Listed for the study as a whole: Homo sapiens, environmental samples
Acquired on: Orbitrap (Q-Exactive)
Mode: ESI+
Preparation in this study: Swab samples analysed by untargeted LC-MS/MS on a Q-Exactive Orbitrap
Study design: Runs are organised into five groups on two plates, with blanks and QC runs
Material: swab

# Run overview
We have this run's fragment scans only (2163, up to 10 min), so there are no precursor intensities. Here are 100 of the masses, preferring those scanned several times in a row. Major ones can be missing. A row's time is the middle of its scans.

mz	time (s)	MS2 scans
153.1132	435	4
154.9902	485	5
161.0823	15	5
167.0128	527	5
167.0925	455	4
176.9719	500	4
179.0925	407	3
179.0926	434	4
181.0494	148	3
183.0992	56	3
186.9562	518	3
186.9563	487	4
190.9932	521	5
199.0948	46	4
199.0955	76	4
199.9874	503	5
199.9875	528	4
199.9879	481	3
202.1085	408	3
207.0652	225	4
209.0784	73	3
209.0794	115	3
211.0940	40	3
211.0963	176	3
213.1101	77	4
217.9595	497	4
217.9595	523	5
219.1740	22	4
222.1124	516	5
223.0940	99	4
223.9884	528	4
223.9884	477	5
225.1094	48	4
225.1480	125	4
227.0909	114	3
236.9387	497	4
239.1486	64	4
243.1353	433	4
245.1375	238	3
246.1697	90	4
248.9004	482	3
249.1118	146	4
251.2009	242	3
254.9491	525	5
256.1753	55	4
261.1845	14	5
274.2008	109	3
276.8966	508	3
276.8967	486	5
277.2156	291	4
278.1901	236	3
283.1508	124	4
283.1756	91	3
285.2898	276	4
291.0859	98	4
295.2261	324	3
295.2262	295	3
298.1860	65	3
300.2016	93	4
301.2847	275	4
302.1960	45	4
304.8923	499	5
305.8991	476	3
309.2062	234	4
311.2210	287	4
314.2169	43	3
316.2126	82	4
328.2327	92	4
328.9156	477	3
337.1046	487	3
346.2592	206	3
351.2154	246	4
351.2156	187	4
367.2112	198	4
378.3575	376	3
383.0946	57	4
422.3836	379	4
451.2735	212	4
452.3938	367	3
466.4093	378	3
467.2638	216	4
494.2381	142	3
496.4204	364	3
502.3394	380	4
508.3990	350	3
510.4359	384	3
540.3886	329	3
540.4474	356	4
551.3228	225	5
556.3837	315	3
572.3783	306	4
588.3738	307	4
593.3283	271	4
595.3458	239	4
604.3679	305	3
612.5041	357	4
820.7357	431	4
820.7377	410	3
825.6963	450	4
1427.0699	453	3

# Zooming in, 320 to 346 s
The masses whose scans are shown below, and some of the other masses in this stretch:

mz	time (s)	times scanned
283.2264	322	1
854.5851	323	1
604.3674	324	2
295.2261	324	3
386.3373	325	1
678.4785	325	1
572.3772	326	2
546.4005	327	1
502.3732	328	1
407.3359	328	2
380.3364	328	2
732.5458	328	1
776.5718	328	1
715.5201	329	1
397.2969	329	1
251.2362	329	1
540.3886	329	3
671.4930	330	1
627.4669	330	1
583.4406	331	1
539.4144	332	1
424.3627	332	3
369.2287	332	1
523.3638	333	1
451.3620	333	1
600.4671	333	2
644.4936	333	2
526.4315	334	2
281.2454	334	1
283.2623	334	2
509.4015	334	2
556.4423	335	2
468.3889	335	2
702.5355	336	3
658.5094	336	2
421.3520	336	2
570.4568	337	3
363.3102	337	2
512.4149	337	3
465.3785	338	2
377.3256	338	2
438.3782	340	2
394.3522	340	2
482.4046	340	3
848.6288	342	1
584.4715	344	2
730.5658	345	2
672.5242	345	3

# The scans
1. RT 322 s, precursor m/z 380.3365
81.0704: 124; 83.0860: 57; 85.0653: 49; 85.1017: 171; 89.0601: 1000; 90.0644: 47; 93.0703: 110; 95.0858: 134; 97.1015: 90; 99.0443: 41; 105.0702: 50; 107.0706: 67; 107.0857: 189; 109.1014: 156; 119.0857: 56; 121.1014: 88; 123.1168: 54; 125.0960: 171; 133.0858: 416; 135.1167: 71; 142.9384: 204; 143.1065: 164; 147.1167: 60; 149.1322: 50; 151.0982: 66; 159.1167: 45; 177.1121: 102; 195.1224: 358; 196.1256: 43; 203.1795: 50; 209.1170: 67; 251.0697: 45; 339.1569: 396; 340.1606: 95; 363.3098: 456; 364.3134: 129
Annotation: [M+NH4]+ of C20H42O5; a weak lead is 3,6,9,12-Tetraoxatetracosan-1-ol, CCCCCCCCCCCCOCCOCCOCCOCCO or something close to it.
Assigned peaks: 81.0704 C6H9+ | 83.0860 C6H11+ | 85.0653 C5H9O+ | 85.1017 C6H13+ | 93.0703 C7H9+ | 95.0858 C7H11+ | 97.1015 C7H13+ | 99.0443 C5H7O2+ | 105.0702 C8H9+ | 107.0706 C4H11O3+ | 107.0857 C8H11+ | 109.1014 C8H13+ | 119.0857 C9H11+ | 121.1014 C9H13+ | 123.1168 C9H15+ | 125.0960 C8H13O+ | 135.1167 C10H15+ | 143.1065 C8H15O2+ | 147.1167 C11H15+ | 149.1322 C11H17+ | 159.1167 C12H15+ | 195.1224 C8H19O5+ | 203.1795 C15H23+ | 363.3098 C20H43O5+

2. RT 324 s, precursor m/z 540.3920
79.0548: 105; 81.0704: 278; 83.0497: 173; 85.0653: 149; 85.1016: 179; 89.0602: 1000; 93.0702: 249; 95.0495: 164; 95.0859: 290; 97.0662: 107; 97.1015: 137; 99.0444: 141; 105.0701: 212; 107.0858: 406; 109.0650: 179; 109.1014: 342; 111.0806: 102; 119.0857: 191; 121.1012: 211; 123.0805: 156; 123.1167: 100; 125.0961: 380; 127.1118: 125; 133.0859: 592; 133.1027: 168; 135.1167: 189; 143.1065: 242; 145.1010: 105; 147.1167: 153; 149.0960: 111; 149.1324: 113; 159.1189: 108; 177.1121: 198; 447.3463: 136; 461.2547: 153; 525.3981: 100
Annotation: Low-mass fragments fit 149.1324 C11H17+, 147.1167 C11H15+, 145.1010 C11H13+, 135.1167 C10H15+, 133.0859 C6H13O3+, 127.1118 C8H15O+, 125.0961 C8H13O+, 123.1167 C9H15+, 123.0805 C8H11O+, 121.1012 C9H13+, 119.0857 C9H11+, 111.0806 C7H11O+, 109.1014 C8H13+, 109.0650 C7H9O+, 107.0858 C8H11+, 105.0701 C8H9+, 99.0444 C5H7O2+, 97.1015 C7H13+, 95.0859 C7H11+, 95.0495 C6H7O+, 93.0702 C7H9+, 89.0602 C4H9O2+, 85.1016 C6H13+, 85.0653 C5H9O+, 83.0497 C5H7O+, 81.0704 C6H9+, 79.0548 C6H7+. Tentative formulas, best first: C27H58NO7S+ 0.15.

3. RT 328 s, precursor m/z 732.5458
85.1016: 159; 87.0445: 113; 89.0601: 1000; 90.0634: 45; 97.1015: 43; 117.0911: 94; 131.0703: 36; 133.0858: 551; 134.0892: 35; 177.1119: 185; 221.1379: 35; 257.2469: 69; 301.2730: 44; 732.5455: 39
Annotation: [M+NH4]+ of C36H74O13; a weak lead is CCCCCCCCCCCCOCCOCCOCCOCCOCCOCCOCCOCCOCCOCCOCCOCCO or something close to it. Class: Organooxygen compounds.
Assigned peaks: 85.1016 C6H13+ | 87.0445 C4H7O2+ | 89.0601 C4H9O2+ | 97.1015 C7H13+ | 117.0911 C6H13O2+ | 133.0858 C6H13O3+ | 177.1119 C8H17O4+ | 257.2469 C16H33O2+ | 301.2730 C18H37O3+ | 732.5455 precursor

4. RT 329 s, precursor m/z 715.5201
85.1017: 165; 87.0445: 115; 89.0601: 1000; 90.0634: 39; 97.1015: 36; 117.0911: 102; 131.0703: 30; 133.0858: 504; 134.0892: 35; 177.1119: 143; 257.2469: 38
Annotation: Elutes with scan 3, and together they fit one molecule, C36H74O13, as [M+NH4]+ there and [M+H]+ here. That would make the ion C36H75O13+.
Assigned peaks: 85.1017 C6H13+ | 87.0445 C4H7O2+ | 89.0601 C4H9O2+ | 117.0911 C6H13O2+ | 133.0858 C6H13O3+ | 177.1119 C8H17O4+

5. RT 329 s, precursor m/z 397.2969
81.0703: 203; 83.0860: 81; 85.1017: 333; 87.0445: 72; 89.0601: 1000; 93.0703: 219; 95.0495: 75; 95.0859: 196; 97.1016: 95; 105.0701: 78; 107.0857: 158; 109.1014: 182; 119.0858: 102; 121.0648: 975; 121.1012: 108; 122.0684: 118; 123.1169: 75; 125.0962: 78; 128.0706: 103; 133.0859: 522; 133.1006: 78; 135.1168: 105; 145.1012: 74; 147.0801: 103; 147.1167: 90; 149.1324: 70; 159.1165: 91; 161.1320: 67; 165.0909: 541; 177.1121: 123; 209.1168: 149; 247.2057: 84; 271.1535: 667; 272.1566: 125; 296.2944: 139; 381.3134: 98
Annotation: Likely formula C23H40O5 ([M+H]+, ion C23H41O5+).
Candidates for C23H40O5 [M+H]+, with the chance of each: nonoxynol 4, CCCCCCCCCc1ccc(OCCOCCOCCOCCO)cc1, p=29% | CCCCCCC(C)(C)c1ccc(OCCOCCOCCOCCO)cc1, p=12% | other, p=59%
Assigned peaks: 81.0703 C6H9+ | 83.0860 C6H11+ | 85.1017 C6H13+ | 87.0445 C4H7O2+ | 93.0703 C7H9+ | 95.0495 C6H7O+ | 95.0859 C7H11+ | 97.1016 C7H13+ | 105.0701 C8H9+ | 107.0857 C8H11+ | 109.1014 C8H13+ | 119.0858 C9H11+ | 121.0648 C8H9O+ | 121.1012 C9H13+ | 123.1169 C9H15+ | 125.0962 C8H13O+ | 133.1006 C10H13+ | 135.1168 C10H15+ | 145.1012 C11H13+ | 147.0801 C10H11O+ | 147.1167 C11H15+ | 149.1324 C11H17+ | 159.1165 C12H15+ | 161.1320 C12H17+ | 165.0909 C10H13O2+ | 209.1168 C12H17O3+ | 247.2057 C17H27O+ | 271.1535 C14H23O5+

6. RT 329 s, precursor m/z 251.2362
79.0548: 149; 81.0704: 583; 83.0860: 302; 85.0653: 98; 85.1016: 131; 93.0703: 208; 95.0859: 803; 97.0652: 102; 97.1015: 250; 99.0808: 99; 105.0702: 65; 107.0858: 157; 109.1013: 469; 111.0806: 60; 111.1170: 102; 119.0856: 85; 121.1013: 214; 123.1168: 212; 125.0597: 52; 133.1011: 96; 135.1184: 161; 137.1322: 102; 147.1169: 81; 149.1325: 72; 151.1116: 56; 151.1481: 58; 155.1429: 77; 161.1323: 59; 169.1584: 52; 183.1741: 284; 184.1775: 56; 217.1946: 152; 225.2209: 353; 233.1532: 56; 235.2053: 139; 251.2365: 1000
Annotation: Ion formula C17H31O+; adduct and structure open.
Assigned peaks: 79.0548 C6H7+ | 81.0704 C6H9+ | 83.0860 C6H11+ | 85.0653 C5H9O+ | 85.1016 C6H13+ | 93.0703 C7H9+ | 95.0859 C7H11+ | 97.0652 C6H9O+ | 97.1015 C7H13+ | 99.0808 C6H11O+ | 105.0702 C8H9+ | 107.0858 C8H11+ | 109.1013 C8H13+ | 111.0806 C7H11O+ | 111.1170 C8H15+ | 119.0856 C9H11+ | 121.1013 C9H13+ | 123.1168 C9H15+ | 133.1011 C10H13+ | 137.1322 C10H17+ | 149.1325 C11H17+ | 151.1116 C10H15O+ | 151.1481 C11H19+ | 155.1429 C10H19O+ | 169.1584 C11H21O+ | 183.1741 C12H23O+ | 217.1946 C16H25+ | 225.2209 C15H29O+ | 235.2053 C16H27O+ | 251.2365 precursor

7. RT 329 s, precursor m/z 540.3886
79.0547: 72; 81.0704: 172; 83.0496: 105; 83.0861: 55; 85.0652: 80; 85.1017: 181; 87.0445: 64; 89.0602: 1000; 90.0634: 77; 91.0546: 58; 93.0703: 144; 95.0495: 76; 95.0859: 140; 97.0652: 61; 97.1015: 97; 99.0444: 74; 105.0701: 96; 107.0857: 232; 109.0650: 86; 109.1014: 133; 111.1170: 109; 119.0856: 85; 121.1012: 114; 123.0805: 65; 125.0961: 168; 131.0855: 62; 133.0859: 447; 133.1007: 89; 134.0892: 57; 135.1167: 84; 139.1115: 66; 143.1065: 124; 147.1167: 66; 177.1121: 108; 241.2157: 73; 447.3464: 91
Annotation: Tentative formulas, best first: C30H54NO7+ 0.88. Under C30H54NO7+: fragment formulas: 447.3464 C28H47O4+, 241.2157 C15H29O2+, 147.1167 C11H15+, 143.1065 C8H15O2+, 139.1115 C9H15O+, 135.1167 C10H15+, 133.1007 C10H13+, 131.0855 C10H11+, 125.0961 C8H13O+, 123.0805 C8H11O+, 121.1012 C9H13+, 119.0856 C9H11+, 111.1170 C8H15+, 109.1014 C8H13+, 109.0650 C7H9O+, 107.0857 C8H11+, 105.0701 C8H9+, 99.0444 C5H7O2+, 97.1015 C7H13+, 97.0652 C6H9O+, 95.0859 C7H11+, 95.0495 C6H7O+, 93.0703 C7H9+, 91.0546 C7H7+, 87.0445 C4H7O2+, 85.1017 C6H13+, 85.0652 C5H9O+, 83.0861 C6H11+, 83.0496 C5H7O+, 81.0704 C6H9+, 79.0547 C6H7+.

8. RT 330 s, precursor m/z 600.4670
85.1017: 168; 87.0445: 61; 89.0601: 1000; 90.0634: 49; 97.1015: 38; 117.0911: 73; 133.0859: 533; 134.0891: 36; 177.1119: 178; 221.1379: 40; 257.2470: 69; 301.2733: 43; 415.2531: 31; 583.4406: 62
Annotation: Likely formula C30H62O10 ([M+NH4]+, ion C30H66NO10+).
Candidates for C30H62O10 [M+NH4]+, with the chance of each: CCCCCCCCCCOCC(C)OCC(C)OCCOCCOCCOCCOCCOCCOCCO, p=51% | Polidocanol, CCCCCCCCCCCCOCCOCCOCCOCCOCCOCCOCCOCCOCCO, p=3% | other, p=46%
Assigned peaks: 85.1017 C6H13+ | 87.0445 C4H7O2+ | 89.0601 C4H9O2+ | 117.0911 C6H13O2+ | 133.0859 C6H13O3+ | 177.1119 C8H17O4+ | 221.1379 C10H21O5+ | 257.2470 C16H33O2+ | 301.2733 C18H37O3+ | 583.4406 C30H63O10+

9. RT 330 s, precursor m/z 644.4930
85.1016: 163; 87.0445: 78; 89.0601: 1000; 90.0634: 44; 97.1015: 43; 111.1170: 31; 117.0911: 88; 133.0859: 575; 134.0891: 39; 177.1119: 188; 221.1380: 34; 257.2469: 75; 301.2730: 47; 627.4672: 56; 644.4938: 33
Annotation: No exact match. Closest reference: Polidocanol, CCCCCCCCCCCCOCCOCCOCCOCCOCCOCCOCCOCCOCCO ([M+NH4]+ 600.4681), shifted by +44.0262 (+C2H4O). So [M+NH4]+ of C32H66O11. Treat the relationship as a lead only.
Assigned peaks: 85.1016 C6H13+ | 87.0445 C4H7O2+ | 89.0601 C4H9O2+ | 97.1015 C7H13+ | 111.1170 C8H15+ | 117.0911 C6H13O2+ | 133.0859 C6H13O3+ | 177.1119 C8H17O4+ | 221.1380 C10H21O5+ | 257.2469 C16H33O2+ | 301.2730 C18H37O3+ | 627.4672 C32H67O11+ | 644.4938 precursor

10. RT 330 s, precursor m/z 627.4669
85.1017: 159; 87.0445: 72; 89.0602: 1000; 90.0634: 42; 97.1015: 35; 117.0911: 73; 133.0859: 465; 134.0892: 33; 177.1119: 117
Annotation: Elutes with scan 9, and together they fit one molecule, C32H66O11, as [M+NH4]+ there and [M+H]+ here. [M+H]+ of C32H66O11; a weak lead is CCCCCCCCCCCCOCCOCCOCCOCCOCCOCCOCCOCCOCCOCCO or something close to it.
Assigned peaks: 85.1017 C6H13+ | 87.0445 C4H7O2+ | 89.0602 C4H9O2+ | 117.0911 C6H13O2+ | 133.0859 C6H13O3+ | 177.1119 C8H17O4+

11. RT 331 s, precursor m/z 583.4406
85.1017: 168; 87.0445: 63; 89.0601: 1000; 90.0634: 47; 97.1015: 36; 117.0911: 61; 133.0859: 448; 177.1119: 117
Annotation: Comes out with scan 8, and together they fit one molecule, C30H62O10, as [M+NH4]+ there and [M+H]+ here. [M+H]+ of C30H62O10; probably Polidocanol, CCCCCCCCCCCCOCCOCCOCCOCCOCCOCCOCCOCCOCCO or a near isomer. Class: Organooxygen compounds.
Assigned peaks: 85.1017 C6H13+ | 87.0445 C4H7O2+ | 89.0601 C4H9O2+ | 117.0911 C6H13O2+ | 133.0859 C6H13O3+ | 177.1119 C8H17O4+

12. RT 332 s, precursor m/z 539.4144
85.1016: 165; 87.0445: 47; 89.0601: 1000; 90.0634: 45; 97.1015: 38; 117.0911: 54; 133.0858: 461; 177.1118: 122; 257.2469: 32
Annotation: Ion formula C28H59O9+; adduct and structure open.
Assigned peaks: 85.1016 C6H13+ | 87.0445 C4H7O2+ | 89.0601 C4H9O2+ | 117.0911 C6H13O2+ | 133.0858 C6H13O3+ | 177.1118 C8H17O4+

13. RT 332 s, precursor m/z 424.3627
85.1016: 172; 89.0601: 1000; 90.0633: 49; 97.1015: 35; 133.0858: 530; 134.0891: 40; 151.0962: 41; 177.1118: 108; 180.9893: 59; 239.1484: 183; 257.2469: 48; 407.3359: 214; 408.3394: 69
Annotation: [M+NH4]+ of C22H46O6; probably Laureth-5, CCCCCCCCCCCCOCCOCCOCCOCCOCCO or a near isomer. Class: Organooxygen compounds.
Assigned peaks: 85.1016 C6H13+ | 151.0962 C6H15O4+ | 239.1484 C10H23O6+ | 407.3359 C22H47O6+

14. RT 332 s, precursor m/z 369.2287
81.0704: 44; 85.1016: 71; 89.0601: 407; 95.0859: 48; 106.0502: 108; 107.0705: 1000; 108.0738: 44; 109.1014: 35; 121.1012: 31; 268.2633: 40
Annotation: Ion formula C17H37O6S+; adduct and structure open. Class: Organic sulfuric acids and derivatives. May be an in-source fragment.
Assigned peaks: 81.0704 C6H9+ | 85.1016 C6H13+ | 89.0601 C4H9O2+ | 95.0859 C7H11+ | 107.0705 C4H11O3+

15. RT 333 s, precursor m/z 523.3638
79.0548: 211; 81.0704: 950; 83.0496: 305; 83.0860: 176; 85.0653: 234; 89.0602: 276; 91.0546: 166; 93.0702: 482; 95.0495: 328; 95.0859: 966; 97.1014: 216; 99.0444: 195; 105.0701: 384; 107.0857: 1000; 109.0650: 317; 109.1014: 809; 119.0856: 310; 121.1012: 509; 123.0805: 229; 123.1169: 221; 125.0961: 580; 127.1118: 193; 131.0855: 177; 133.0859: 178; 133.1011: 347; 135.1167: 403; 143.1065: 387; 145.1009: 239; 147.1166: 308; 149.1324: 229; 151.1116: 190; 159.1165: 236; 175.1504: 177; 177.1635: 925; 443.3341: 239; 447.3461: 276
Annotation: Low-mass fragments fit 159.1165 C12H15+, 149.1324 C11H17+, 147.1166 C11H15+, 145.1009 C11H13+, 135.1167 C10H15+, 133.1011 C10H13+, 133.0859 C6H13O3+, 131.0855 C10H11+, 127.1118 C8H15O+, 125.0961 C8H13O+, 123.1169 C9H15+, 123.0805 C8H11O+, 121.1012 C9H13+, 119.0856 C9H11+, 109.1014 C8H13+, 109.0650 C7H9O+, 107.0857 C8H11+, 105.0701 C8H9+, 99.0444 C5H7O2+, 97.1014 C7H13+, 95.0859 C7H11+, 95.0495 C6H7O+, 93.0702 C7H9+, 91.0546 C7H7+, 89.0602 C4H9O2+, 85.0653 C5H9O+, 83.0860 C6H11+, 83.0496 C5H7O+, 81.0704 C6H9+, 79.0548 C6H7+. Tentative formulas, best first: C30H51O7+ 0.46. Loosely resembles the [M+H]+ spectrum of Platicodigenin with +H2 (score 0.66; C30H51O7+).

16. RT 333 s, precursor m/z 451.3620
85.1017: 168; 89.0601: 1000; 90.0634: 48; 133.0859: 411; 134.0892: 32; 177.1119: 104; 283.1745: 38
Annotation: Ion formula C24H51O7+; adduct and structure open. Class: Organooxygen compounds.
Assigned peaks: 85.1017 C6H13+

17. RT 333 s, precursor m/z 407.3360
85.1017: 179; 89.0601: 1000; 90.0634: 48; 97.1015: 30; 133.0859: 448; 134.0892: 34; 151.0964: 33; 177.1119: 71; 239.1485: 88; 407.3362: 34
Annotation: Elutes with scan 13, and together they fit one molecule, C22H46O6, as [M+NH4]+ there and [M+H]+ here. Formula C22H46O6, ion [M+H]+. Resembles Laureth-5 (CCCCCCCCCCCCOCCOCCOCCOCCOCCO) but not peak for peak; possibly an isomer. Chain, branch and double-bond positions are not determined.
Assigned peaks: 85.1017 C6H13+ | 97.1015 C7H13+ | 151.0964 C6H15O4+ | 239.1485 C10H23O6+ | 407.3362 precursor

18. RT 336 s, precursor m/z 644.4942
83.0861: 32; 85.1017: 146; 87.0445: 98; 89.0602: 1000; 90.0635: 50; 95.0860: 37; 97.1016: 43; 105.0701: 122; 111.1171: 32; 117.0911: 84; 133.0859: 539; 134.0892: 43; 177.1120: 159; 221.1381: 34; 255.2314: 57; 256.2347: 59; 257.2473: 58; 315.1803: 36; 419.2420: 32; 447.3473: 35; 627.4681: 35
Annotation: Elutes with scan 10, and the two masses fit one molecule, C32H66O11, as [M+H]+ there and [M+NH4]+ here. [M+NH4]+ of C32H66O11; a weak lead is CCCCCCCCCCCCOCCOCCOCCOCCOCCOCCOCCOCCOCCOCCO or something close to it.
Assigned peaks: 85.1017 C6H13+ | 87.0445 C4H7O2+ | 89.0602 C4H9O2+ | 97.1016 C7H13+ | 105.0701 C8H9+ | 117.0911 C6H13O2+ | 133.0859 C6H13O3+ | 177.1120 C8H17O4+ | 255.2314 C16H31O2+ | 257.2473 C16H33O2+

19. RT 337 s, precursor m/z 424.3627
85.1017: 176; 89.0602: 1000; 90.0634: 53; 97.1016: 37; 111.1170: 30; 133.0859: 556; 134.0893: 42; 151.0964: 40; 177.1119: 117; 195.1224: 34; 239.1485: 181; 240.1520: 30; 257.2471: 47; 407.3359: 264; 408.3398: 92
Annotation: [M+NH4]+ of C22H46O6; probably Laureth-5, CCCCCCCCCCCCOCCOCCOCCOCCOCCO or a near isomer.
Assigned peaks: 85.1017 C6H13+ | 239.1485 C10H23O6+ | 407.3359 C22H47O6+

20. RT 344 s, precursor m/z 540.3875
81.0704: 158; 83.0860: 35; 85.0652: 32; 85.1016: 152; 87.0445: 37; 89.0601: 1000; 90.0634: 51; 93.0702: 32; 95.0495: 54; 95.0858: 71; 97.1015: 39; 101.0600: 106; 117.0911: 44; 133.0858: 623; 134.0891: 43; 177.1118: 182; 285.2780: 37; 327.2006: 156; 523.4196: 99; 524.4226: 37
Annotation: Ion formula probably C28H55NNaO7+. Another ion of the same compound would help confirm this.
Assigned peaks: 81.0704 C6H9+ | 85.1016 C6H13+ | 95.0495 C6H7O+ | 95.0858 C7H11+ | 101.0600 C5H9O2+ | 117.0911 C6H13O2+

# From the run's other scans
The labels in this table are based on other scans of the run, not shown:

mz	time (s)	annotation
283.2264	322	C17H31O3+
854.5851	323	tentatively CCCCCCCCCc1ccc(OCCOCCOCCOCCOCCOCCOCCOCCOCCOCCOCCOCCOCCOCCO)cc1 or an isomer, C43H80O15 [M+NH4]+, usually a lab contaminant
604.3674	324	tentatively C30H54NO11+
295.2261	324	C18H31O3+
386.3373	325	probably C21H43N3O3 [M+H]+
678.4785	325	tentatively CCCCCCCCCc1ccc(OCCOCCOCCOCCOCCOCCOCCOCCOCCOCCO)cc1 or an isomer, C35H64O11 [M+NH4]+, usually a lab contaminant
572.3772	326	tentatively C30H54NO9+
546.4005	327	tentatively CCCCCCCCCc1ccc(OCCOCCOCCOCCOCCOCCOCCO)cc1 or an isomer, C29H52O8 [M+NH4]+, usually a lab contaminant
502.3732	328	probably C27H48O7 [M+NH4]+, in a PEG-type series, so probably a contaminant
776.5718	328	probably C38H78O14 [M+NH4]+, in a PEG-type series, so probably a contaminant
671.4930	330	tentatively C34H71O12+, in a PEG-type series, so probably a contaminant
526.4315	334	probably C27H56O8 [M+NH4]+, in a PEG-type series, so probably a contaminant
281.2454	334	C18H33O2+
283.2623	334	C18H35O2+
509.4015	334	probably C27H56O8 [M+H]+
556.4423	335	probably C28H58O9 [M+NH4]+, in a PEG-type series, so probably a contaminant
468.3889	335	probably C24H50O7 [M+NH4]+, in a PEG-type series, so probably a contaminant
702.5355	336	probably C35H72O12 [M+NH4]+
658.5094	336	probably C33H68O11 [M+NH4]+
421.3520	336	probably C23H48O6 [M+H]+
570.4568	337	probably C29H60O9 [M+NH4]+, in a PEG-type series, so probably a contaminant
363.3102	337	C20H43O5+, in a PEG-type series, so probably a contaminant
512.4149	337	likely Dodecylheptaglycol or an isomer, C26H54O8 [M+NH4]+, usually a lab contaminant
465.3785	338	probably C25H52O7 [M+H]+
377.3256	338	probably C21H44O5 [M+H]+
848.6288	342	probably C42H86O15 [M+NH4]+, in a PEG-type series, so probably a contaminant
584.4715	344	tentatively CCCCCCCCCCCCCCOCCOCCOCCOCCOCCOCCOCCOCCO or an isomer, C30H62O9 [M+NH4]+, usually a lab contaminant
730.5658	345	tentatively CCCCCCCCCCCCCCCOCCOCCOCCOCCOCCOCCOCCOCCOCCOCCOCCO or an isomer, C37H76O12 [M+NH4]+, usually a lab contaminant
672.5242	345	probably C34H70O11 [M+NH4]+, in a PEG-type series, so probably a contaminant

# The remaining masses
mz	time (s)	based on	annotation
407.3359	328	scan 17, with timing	probably [M+H]+ of the molecule that gives 424.3627 (likely Laureth-5 or an isomer), usually a lab contaminant
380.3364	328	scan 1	tentatively 3,6,9,12-Tetraoxatetracosan-1-ol or an isomer, C20H42O5 [M+NH4]+, usually a lab contaminant
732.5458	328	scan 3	tentatively CCCCCCCCCCCCOCCOCCOCCOCCOCCOCCOCCOCCOCCOCCOCCOCCO or an isomer, C36H74O13 [M+NH4]+, usually a lab contaminant
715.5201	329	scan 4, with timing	probably [M+H]+ of the molecule that gives 732.5458 (C36H74O13), usually a lab contaminant
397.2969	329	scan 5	probably C23H40O5 [M+H]+
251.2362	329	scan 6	C17H31O+
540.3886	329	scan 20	tentatively C28H55NNaO7+
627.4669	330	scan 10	tentatively CCCCCCCCCCCCOCCOCCOCCOCCOCCOCCOCCOCCOCCOCCO or an isomer, C32H66O11 [M+H]+, usually a lab contaminant
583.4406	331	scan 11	likely Polidocanol or an isomer, C30H62O10 [M+H]+, usually a lab contaminant
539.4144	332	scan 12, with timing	probably [M+H]+ of the molecule that gives 556.4423 (C28H58O9), in a PEG-type series, so probably a contaminant
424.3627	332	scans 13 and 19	likely Laureth-5 or an isomer, C22H46O6 [M+NH4]+, usually a lab contaminant
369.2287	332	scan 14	C17H37O6S+
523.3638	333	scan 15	unknown
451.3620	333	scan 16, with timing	probably [M+H]+ of the molecule that gives 468.3889 (C24H50O7), in a PEG-type series, so probably a contaminant
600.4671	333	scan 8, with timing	probably [M+NH4]+ of the molecule that gives 583.4406 (likely Polidocanol or an isomer), usually a lab contaminant
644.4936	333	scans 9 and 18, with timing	probably [M+NH4]+ of the molecule that gives 627.4669 (tentatively CCCCCCCCCCCCOCCOCCOCCOCCOCCOCCOCCOCCOCCOCCO or an isomer), usually a lab contaminant
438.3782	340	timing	probably [M+NH4]+ of the molecule that gives 421.3520 (C23H48O6)
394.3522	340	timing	probably [M+NH4]+ of the molecule that gives 377.3256 (C21H44O5)
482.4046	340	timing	probably [M+NH4]+ of the molecule that gives 465.3785 (C25H52O7)

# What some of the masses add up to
- At 328 s, 2 masses probably come from one molecule, tentatively CCCCCCCCCCCCOCCOCCOCCOCCOCCOCCOCCOCCOCCOCCOCCOCCO or an isomer (C36H74O13), usually a lab contaminant: 732.5458 [M+NH4]+ and 715.5201 [M+H]+.
- At 330 s, 2 masses probably come from one molecule, tentatively CCCCCCCCCCCCOCCOCCOCCOCCOCCOCCOCCOCCOCCOCCO or an isomer (C32H66O11), usually a lab contaminant: 627.4669 [M+H]+ and 644.4936 [M+NH4]+.
- At 331 s, 2 masses probably come from one molecule, likely Polidocanol or an isomer (C30H62O10), usually a lab contaminant: 583.4406 [M+H]+ and 600.4671 [M+NH4]+.
- At 332 s, 2 masses probably come from one molecule, likely Laureth-5 or an isomer (C22H46O6), usually a lab contaminant: 424.3627 [M+NH4]+ and 407.3359 [M+H]+.
- At 335 s, 2 masses probably come from one molecule, C28H58O9, in a PEG-type series, so probably a contaminant: 556.4423 [M+NH4]+ and 539.4144 [M+H]+.
- At 335 s, 2 masses probably come from one molecule, C24H50O7, in a PEG-type series, so probably a contaminant: 468.3889 [M+NH4]+ and 451.3620 [M+H]+.
- At 336 s, 2 masses probably come from one molecule, C23H48O6: 421.3520 [M+H]+ and 438.3782 [M+NH4]+.
- At 338 s, 2 masses probably come from one molecule, C25H52O7: 465.3785 [M+H]+ and 482.4046 [M+NH4]+.
- At 338 s, 2 masses probably come from one molecule, C21H44O5: 377.3256 [M+H]+ and 394.3522 [M+NH4]+.